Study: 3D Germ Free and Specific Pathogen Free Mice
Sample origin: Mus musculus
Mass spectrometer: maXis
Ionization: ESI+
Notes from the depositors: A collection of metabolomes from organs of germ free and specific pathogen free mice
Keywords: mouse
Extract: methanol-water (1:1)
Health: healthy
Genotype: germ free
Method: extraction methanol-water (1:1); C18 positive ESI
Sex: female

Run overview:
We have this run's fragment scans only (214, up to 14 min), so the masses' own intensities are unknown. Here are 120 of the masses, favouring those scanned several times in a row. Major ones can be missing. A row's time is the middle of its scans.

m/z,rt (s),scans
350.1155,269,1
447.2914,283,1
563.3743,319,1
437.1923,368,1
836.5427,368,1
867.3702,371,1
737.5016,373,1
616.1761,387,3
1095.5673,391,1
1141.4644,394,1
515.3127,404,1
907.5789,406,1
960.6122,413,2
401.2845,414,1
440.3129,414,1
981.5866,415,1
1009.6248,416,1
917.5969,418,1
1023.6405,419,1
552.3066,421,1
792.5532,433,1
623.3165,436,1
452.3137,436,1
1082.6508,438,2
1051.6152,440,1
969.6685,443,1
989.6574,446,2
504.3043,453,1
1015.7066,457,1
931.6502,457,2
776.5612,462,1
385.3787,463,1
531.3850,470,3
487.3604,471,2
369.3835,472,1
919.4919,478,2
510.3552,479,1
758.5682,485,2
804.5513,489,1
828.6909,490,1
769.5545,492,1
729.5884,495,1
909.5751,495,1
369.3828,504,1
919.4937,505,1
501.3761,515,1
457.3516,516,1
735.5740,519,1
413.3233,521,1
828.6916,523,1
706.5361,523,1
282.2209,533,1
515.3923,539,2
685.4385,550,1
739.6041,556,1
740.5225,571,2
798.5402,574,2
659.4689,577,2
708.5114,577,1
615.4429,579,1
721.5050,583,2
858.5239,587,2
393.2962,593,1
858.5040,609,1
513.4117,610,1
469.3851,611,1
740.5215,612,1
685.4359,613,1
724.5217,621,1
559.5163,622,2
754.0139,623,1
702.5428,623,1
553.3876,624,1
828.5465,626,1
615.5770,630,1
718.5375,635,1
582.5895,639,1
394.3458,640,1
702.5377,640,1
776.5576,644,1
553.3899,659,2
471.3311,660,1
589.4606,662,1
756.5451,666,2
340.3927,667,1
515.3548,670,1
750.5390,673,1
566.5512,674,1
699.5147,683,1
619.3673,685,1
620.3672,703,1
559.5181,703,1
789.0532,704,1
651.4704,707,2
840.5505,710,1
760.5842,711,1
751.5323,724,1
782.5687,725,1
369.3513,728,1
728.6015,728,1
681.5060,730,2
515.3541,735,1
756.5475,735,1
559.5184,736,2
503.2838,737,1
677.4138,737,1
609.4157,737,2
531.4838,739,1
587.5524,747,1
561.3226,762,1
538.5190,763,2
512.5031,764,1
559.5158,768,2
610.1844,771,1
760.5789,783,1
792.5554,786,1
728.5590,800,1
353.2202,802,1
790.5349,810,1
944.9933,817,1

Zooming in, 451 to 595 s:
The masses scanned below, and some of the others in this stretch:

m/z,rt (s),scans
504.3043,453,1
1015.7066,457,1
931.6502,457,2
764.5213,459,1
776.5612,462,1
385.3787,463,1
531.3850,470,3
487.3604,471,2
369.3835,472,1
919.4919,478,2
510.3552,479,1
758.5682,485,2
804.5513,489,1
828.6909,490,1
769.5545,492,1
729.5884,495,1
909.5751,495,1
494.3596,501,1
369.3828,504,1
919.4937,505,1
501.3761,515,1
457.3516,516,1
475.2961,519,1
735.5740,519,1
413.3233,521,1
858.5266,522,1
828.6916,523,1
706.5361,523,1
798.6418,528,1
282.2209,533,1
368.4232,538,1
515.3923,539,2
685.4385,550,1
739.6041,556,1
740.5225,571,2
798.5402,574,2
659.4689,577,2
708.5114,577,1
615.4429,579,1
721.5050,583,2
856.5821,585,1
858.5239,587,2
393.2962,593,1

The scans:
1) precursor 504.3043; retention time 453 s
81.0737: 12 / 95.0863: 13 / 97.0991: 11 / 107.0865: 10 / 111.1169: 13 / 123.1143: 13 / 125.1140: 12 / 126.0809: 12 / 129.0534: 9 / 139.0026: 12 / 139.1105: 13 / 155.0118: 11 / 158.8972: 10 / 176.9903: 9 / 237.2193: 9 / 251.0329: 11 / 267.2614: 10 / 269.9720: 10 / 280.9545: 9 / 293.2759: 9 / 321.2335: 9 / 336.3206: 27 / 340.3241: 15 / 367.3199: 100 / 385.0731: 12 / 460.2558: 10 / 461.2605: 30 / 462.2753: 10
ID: Tentatively the lipid LPE 18:0 (C23H48NO7P, [M+Na]+). A better scan would help confirm this. (p = 0.58).
Peak assignments:
95.0863 C7H11+
111.1169 C8H15+
237.2193 C14H30NaO+
367.3199 C21H44NaO3+

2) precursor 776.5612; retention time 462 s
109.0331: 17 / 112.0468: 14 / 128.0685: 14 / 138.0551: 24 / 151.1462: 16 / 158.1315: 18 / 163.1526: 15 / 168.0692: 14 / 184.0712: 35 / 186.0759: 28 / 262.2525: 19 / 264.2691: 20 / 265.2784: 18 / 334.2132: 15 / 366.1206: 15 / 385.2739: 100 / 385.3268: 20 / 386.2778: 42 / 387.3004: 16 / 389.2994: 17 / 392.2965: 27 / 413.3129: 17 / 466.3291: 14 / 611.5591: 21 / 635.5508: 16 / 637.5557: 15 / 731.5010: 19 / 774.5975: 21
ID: Tentative composition C45H79NO7P+. A better scan would help confirm this.

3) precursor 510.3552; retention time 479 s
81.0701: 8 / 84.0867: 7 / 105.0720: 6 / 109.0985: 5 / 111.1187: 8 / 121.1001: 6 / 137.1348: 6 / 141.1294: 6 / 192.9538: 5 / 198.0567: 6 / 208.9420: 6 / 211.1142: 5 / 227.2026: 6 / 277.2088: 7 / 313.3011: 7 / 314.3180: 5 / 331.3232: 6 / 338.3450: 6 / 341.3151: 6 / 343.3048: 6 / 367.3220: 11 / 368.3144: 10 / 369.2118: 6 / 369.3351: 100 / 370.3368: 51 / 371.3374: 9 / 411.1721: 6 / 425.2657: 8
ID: lysophosphatidylethanolamine; LPE 20:0; C25H52NO7P; [M+H]+.
Peak assignments:
81.0701 C6H9+
367.3220 C23H43O3+
368.3144 C22H42NO3+
369.3351 C23H45O3+
425.2657 C20H42O7P+ loss of C5H11N

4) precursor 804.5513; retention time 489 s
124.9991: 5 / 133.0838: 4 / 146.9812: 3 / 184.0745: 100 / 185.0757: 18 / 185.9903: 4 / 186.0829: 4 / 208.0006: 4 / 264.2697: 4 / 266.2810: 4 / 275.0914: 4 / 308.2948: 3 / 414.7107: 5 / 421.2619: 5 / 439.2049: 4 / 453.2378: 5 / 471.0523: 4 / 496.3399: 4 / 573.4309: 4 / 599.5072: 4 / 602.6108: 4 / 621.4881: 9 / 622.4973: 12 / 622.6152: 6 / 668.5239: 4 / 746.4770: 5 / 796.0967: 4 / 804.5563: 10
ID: Lipid PC 38:7 (C46H78NO8P, [M+H]+); chains and positions are not fixed. (p = 0.91).
Peak assignments:
124.9991 C2H6O4P+
264.2697 C18H34N+
275.0914 C15H15O5+
453.2378 C24H38O6P+
746.4770 C42H69NO8P+ loss of C4H10
804.5563 C46H79NO8P+ precursor

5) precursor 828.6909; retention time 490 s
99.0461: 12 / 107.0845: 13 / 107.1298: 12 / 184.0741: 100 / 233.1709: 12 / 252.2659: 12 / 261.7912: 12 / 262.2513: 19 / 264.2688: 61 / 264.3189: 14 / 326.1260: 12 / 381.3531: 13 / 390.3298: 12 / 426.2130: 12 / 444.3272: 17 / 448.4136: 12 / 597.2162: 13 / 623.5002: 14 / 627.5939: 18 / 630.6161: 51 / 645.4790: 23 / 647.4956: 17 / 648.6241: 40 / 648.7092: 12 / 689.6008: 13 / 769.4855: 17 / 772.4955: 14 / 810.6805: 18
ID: Precursor loses H2O to 810.6805. No confident formula. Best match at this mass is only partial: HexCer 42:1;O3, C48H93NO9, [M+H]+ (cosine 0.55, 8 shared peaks).

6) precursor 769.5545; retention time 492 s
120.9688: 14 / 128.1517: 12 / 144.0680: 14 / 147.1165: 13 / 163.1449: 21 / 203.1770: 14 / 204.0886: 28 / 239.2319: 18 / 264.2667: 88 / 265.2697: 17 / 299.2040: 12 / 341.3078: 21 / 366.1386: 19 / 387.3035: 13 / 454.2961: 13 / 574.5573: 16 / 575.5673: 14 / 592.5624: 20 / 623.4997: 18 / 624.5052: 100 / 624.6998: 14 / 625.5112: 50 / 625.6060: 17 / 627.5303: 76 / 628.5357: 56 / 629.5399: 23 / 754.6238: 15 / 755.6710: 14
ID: Precursor loses C2H8NO4P to 628.5357, C6H10O4 to 623.4997. Small ions: 147.1165 C11H15+. No confident formula. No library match.

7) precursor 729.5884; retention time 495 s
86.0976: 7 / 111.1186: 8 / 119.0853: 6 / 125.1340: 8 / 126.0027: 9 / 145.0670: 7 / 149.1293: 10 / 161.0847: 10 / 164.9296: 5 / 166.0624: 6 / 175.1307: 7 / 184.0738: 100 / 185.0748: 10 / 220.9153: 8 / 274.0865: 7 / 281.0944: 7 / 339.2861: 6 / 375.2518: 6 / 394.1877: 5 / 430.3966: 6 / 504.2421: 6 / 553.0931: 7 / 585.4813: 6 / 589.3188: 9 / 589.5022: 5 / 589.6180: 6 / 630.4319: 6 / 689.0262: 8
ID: Lipid: SM 36:2;O2 (C41H81N2O6P, [M+H]+).
Peak assignments:
119.0853 C9H11+
149.1293 C6H17N2O2+
166.0624 C5H13NO3P+

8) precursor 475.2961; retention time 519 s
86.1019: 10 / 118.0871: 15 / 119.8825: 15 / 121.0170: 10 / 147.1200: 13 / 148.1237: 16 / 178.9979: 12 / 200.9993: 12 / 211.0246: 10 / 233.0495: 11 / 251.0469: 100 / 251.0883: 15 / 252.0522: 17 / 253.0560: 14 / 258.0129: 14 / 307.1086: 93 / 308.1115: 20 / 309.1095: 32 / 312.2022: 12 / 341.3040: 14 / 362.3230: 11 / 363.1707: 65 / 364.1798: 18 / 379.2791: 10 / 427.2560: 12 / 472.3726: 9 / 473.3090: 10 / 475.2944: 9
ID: Tentative composition C28H44O4P+. (p = 0.88). Likely class: Organic phosphoric acids and derivatives.
Peak assignments:
148.1237 C11H16+•
251.0469 C12H12O4P+
307.1086 C16H20O4P+
363.1707 C20H28O4P+
364.1798 C20H29O4P+•
475.2944 C28H44O4P+ precursor
Candidates for C28H43O4P [M+H]+, with the chance of each:
0.20 CC(C)(C)CC(C)(C)c1ccc(OP(=O)(O)Oc2ccc(C(C)(C)CC(C)(C)C)cc2)cc1
0.13 bis(4-tert-butylphenyl) 2-ethylhexyl phosphate, CCCCC(CC)COP(=O)(Oc1ccc(C(C)(C)C)cc1)Oc1ccc(C(C)(C)C)cc1
0.07 bis(2,4-ditert-butylphenyl) hydrogen phosphate, CC(C)(C)c1ccc(OP(=O)(O)Oc2ccc(C(C)(C)C)cc2C(C)(C)C)c(C(C)(C)C)c1
0.04 bis(4-octylphenyl) hydrogen phosphate, CCCCCCCCc1ccc(OP(=O)(O)Oc2ccc(CCCCCCCC)cc2)cc1
0.56 other

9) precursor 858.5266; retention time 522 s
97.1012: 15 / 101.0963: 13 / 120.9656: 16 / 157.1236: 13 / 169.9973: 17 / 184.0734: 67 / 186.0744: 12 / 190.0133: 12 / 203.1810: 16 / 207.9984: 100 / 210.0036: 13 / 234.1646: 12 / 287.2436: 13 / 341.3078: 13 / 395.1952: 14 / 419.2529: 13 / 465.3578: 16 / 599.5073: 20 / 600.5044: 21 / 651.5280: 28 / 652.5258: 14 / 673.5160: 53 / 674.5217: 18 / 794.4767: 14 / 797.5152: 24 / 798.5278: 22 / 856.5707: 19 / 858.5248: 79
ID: Tentatively the lipid PS 40:6 (C46H78NO10P, [M+Na]+). A better scan would help confirm this. (p = 0.68).
Peak assignments:
97.1012 C7H13+
101.0963 C6H13O+
169.9973 C4H6NNaO3P+
186.0744 C6H13NNaO4+
207.9984 C3H8NNaO6P+
341.3078 C24H39N+•
395.1952 C19H33NaO5P+
419.2529 C19H41NaO6P+
858.5248 C46H78NNaO10P+ precursor

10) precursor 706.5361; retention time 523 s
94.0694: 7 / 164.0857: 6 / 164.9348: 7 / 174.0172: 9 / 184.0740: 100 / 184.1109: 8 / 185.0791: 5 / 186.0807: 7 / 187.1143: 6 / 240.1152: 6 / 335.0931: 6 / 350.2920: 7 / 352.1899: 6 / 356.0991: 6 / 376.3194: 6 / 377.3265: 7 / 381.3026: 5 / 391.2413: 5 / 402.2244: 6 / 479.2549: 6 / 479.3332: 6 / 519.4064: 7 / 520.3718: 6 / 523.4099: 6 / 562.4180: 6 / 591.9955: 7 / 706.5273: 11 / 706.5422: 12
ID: [M+H]+ of PC 30:0, C38H76NO8P (rule-based lipid annotation). Sum composition; the individual chains are not resolved.
Peak assignments:
174.0172 C2H9NO6P+
184.1109 C13H14N+
350.2920 C18H40NO5+
376.3194 C24H42NO2+
377.3265 C21H45O5+
402.2244 C16H37NO8P+
523.4099 C28H60O6P+
706.5422 C38H77NO8P+ precursor

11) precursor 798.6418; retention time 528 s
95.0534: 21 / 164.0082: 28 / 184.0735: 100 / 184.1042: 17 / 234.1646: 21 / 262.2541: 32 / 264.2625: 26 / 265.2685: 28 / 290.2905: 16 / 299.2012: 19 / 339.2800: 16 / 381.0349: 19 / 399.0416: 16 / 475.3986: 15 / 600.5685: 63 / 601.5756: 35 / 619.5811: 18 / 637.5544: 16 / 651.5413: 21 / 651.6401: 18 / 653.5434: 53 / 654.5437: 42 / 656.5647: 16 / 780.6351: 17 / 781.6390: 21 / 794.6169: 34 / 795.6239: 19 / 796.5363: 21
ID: Precursor loses H2O to 780.6351. No confident formula. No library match.

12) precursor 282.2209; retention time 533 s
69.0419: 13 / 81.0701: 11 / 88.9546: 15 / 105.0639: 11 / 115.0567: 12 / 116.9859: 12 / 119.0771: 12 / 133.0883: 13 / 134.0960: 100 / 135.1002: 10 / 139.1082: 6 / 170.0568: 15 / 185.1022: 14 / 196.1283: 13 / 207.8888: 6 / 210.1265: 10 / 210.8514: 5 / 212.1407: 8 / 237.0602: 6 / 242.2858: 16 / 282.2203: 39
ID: Tentative composition C20H28N+.

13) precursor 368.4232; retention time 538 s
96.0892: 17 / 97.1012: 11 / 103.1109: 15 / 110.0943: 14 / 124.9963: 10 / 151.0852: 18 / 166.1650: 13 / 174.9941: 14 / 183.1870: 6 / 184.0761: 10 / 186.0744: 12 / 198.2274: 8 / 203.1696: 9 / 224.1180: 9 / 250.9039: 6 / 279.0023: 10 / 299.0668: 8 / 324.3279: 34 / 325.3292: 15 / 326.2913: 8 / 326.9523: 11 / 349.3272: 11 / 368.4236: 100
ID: Tentative composition C25H54N+. A better scan would help confirm this. Some main peaks are unassigned, so the spectrum may be mixed.

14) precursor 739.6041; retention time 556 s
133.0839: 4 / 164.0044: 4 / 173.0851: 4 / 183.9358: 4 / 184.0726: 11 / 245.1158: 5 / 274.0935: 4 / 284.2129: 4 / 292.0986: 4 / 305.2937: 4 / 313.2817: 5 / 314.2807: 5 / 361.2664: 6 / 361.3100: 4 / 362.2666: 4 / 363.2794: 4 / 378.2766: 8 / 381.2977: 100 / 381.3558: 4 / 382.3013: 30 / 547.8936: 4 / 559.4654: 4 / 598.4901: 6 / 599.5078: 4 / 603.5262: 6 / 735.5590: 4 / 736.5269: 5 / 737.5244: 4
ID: Ion formula C42H84NaO8+; adduct and structure open. A better scan would help confirm this. (p = 0.93).
Peak assignments:
361.3100 C24H41O2+

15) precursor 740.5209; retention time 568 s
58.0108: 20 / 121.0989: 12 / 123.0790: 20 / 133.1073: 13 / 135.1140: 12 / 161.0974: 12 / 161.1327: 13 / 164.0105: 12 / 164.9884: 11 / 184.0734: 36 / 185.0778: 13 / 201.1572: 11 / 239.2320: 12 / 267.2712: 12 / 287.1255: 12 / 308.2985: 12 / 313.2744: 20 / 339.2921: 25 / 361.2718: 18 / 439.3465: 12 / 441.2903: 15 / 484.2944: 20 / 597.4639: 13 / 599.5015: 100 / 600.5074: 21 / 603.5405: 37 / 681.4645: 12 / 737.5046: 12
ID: Ion formula C41H75NO8P+; adduct and structure open. (p = 0.99). Likely class: Glycerophospholipids.
Peak assignments:
161.1327 C12H17+
164.0105 C4H7NO4P+
287.1255 C10H24O7P+
313.2744 C19H37O3+
339.2921 C24H37N+•
361.2718 C23H37O3+
439.3465 C29H45NO2+•
484.2944 C26H45O6P+•
597.4639 C35H66O5P+
599.5015 C39H67O4+

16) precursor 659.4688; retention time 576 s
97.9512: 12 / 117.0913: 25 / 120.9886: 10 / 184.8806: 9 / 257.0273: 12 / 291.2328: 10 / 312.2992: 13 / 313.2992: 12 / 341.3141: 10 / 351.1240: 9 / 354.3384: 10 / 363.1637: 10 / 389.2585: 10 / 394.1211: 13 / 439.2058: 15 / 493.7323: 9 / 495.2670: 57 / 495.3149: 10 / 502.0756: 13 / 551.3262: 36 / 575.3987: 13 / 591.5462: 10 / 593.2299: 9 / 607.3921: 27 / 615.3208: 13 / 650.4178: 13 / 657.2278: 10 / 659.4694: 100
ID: Tentative composition C34H68NaO10+. This ion alone may not settle the call. Some main peaks are unassigned, so the spectrum may be mixed.

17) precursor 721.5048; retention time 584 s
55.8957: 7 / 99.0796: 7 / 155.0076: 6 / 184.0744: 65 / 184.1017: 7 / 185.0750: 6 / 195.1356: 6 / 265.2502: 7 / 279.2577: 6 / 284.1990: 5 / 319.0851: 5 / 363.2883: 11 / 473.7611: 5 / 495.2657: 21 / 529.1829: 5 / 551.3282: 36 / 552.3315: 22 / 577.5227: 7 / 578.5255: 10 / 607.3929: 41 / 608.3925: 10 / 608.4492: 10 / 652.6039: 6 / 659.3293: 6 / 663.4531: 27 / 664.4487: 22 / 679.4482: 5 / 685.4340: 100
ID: Tentative composition C44H70N2O4P+. This ion alone may not settle the call. (p = 0.72).
Peak assignments:
99.0796 C6H11O+
284.1990 C12H31NO4P+
495.2657 C30H40O4P+
551.3282 C34H48O4P+
607.3929 C38H56O4P+
663.4531 C42H64O4P+ loss of C2H6N2
664.4487 C41H63NO4P+ loss of C3H7N

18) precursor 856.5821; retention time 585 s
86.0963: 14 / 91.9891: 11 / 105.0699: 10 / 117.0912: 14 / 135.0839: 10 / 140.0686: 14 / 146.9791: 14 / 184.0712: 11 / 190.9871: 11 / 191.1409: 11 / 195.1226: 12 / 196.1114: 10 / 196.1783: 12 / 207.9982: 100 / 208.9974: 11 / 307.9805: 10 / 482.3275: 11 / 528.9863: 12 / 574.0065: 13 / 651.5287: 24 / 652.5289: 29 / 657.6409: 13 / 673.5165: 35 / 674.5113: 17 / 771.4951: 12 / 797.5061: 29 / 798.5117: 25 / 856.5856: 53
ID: Tentatively the lipid PC O-40:7;O (C48H84NO8P, [M+Na]+). (p = 0.57).
Peak assignments:
86.0963 C5H12N+
105.0699 C8H9+
117.0912 C6H13O2+
140.0686 C5H11NNaO2+
190.9871 C7H5NaO3P+
191.1409 C11H20NaO+
195.1226 C8H19O5+
196.1114 C14H14N+
207.9982 C3H8NNaO6P+
208.9974 C7H7NaO4P+
482.3275 C30H44NO4+
771.4951 C43H73NaO8P+ loss of C5H11N
797.5061 C45H75NaO8P+ loss of C3H9N
856.5856 C48H84NNaO8P+ precursor

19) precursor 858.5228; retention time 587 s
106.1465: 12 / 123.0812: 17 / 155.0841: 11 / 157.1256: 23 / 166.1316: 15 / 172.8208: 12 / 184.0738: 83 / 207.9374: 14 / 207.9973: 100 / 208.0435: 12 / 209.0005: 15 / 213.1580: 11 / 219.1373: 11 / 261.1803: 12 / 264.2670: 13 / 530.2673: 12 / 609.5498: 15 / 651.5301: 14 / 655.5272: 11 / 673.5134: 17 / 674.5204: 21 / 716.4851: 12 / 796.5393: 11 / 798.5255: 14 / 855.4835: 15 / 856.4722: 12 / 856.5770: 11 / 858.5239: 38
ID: Tentatively the lipid PS 40:6 (C46H78NO10P, [M+Na]+). A better scan would help confirm this. (p = 0.52).
Peak assignments:
123.0812 C8H11O+
207.9973 C3H8NNaO6P+
208.0435 C4H11NNaO7+
219.1373 C14H19O2+
858.5239 C46H78NNaO10P+ precursor

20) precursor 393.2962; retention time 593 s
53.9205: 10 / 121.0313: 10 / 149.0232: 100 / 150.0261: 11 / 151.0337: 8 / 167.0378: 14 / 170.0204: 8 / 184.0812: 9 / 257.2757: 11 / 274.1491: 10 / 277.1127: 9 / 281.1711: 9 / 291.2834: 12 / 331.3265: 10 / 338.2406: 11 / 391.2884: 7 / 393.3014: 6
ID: Ion formula C22H42NaO4+; adduct and structure open. A better scan would help confirm this.

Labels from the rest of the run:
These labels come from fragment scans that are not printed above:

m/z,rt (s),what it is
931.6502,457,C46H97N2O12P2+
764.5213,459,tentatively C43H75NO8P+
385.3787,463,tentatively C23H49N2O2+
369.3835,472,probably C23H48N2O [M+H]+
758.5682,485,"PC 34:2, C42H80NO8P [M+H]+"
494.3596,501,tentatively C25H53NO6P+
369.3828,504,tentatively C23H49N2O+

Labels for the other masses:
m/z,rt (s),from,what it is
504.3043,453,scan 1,"tentatively LPE 18:0, C23H48NO7P [M+Na]+"
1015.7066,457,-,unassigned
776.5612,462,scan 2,tentatively C45H79NO7P+
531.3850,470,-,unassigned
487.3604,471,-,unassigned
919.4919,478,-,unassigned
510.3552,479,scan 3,"LPE 20:0, C25H52NO7P [M+H]+"
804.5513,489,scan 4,"PC 38:7, C46H78NO8P [M+H]+"
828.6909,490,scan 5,unassigned
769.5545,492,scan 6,unassigned
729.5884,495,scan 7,"SM 36:2;O2, C41H81N2O6P [M+H]+"
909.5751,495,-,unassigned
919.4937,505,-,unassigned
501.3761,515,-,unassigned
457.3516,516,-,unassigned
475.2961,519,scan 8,tentatively C28H44O4P+
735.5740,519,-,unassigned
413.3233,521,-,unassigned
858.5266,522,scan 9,"tentatively PS 40:6, C46H78NO10P [M+Na]+"
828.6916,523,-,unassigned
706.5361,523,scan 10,"PC 30:0, C38H76NO8P [M+H]+"
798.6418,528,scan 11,unassigned
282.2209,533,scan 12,tentatively C20H28N+
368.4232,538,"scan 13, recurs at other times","tentatively C25H54N+ (the spectrum may be mixed) (perhaps background, or a peak's tail)"
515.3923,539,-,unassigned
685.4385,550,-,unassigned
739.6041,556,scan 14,probably C42H84NaO8+
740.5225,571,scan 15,C41H75NO8P+
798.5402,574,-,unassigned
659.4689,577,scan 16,tentatively C34H68NaO10+ (the spectrum may be mixed)
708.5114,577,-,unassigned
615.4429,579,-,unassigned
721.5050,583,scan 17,tentatively C44H70N2O4P+
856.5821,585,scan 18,"tentatively PC O-40:7;O, C48H84NO8P [M+Na]+"
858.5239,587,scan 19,"tentatively PS 40:6, C46H78NO10P [M+Na]+"
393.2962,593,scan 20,probably C22H42NaO4+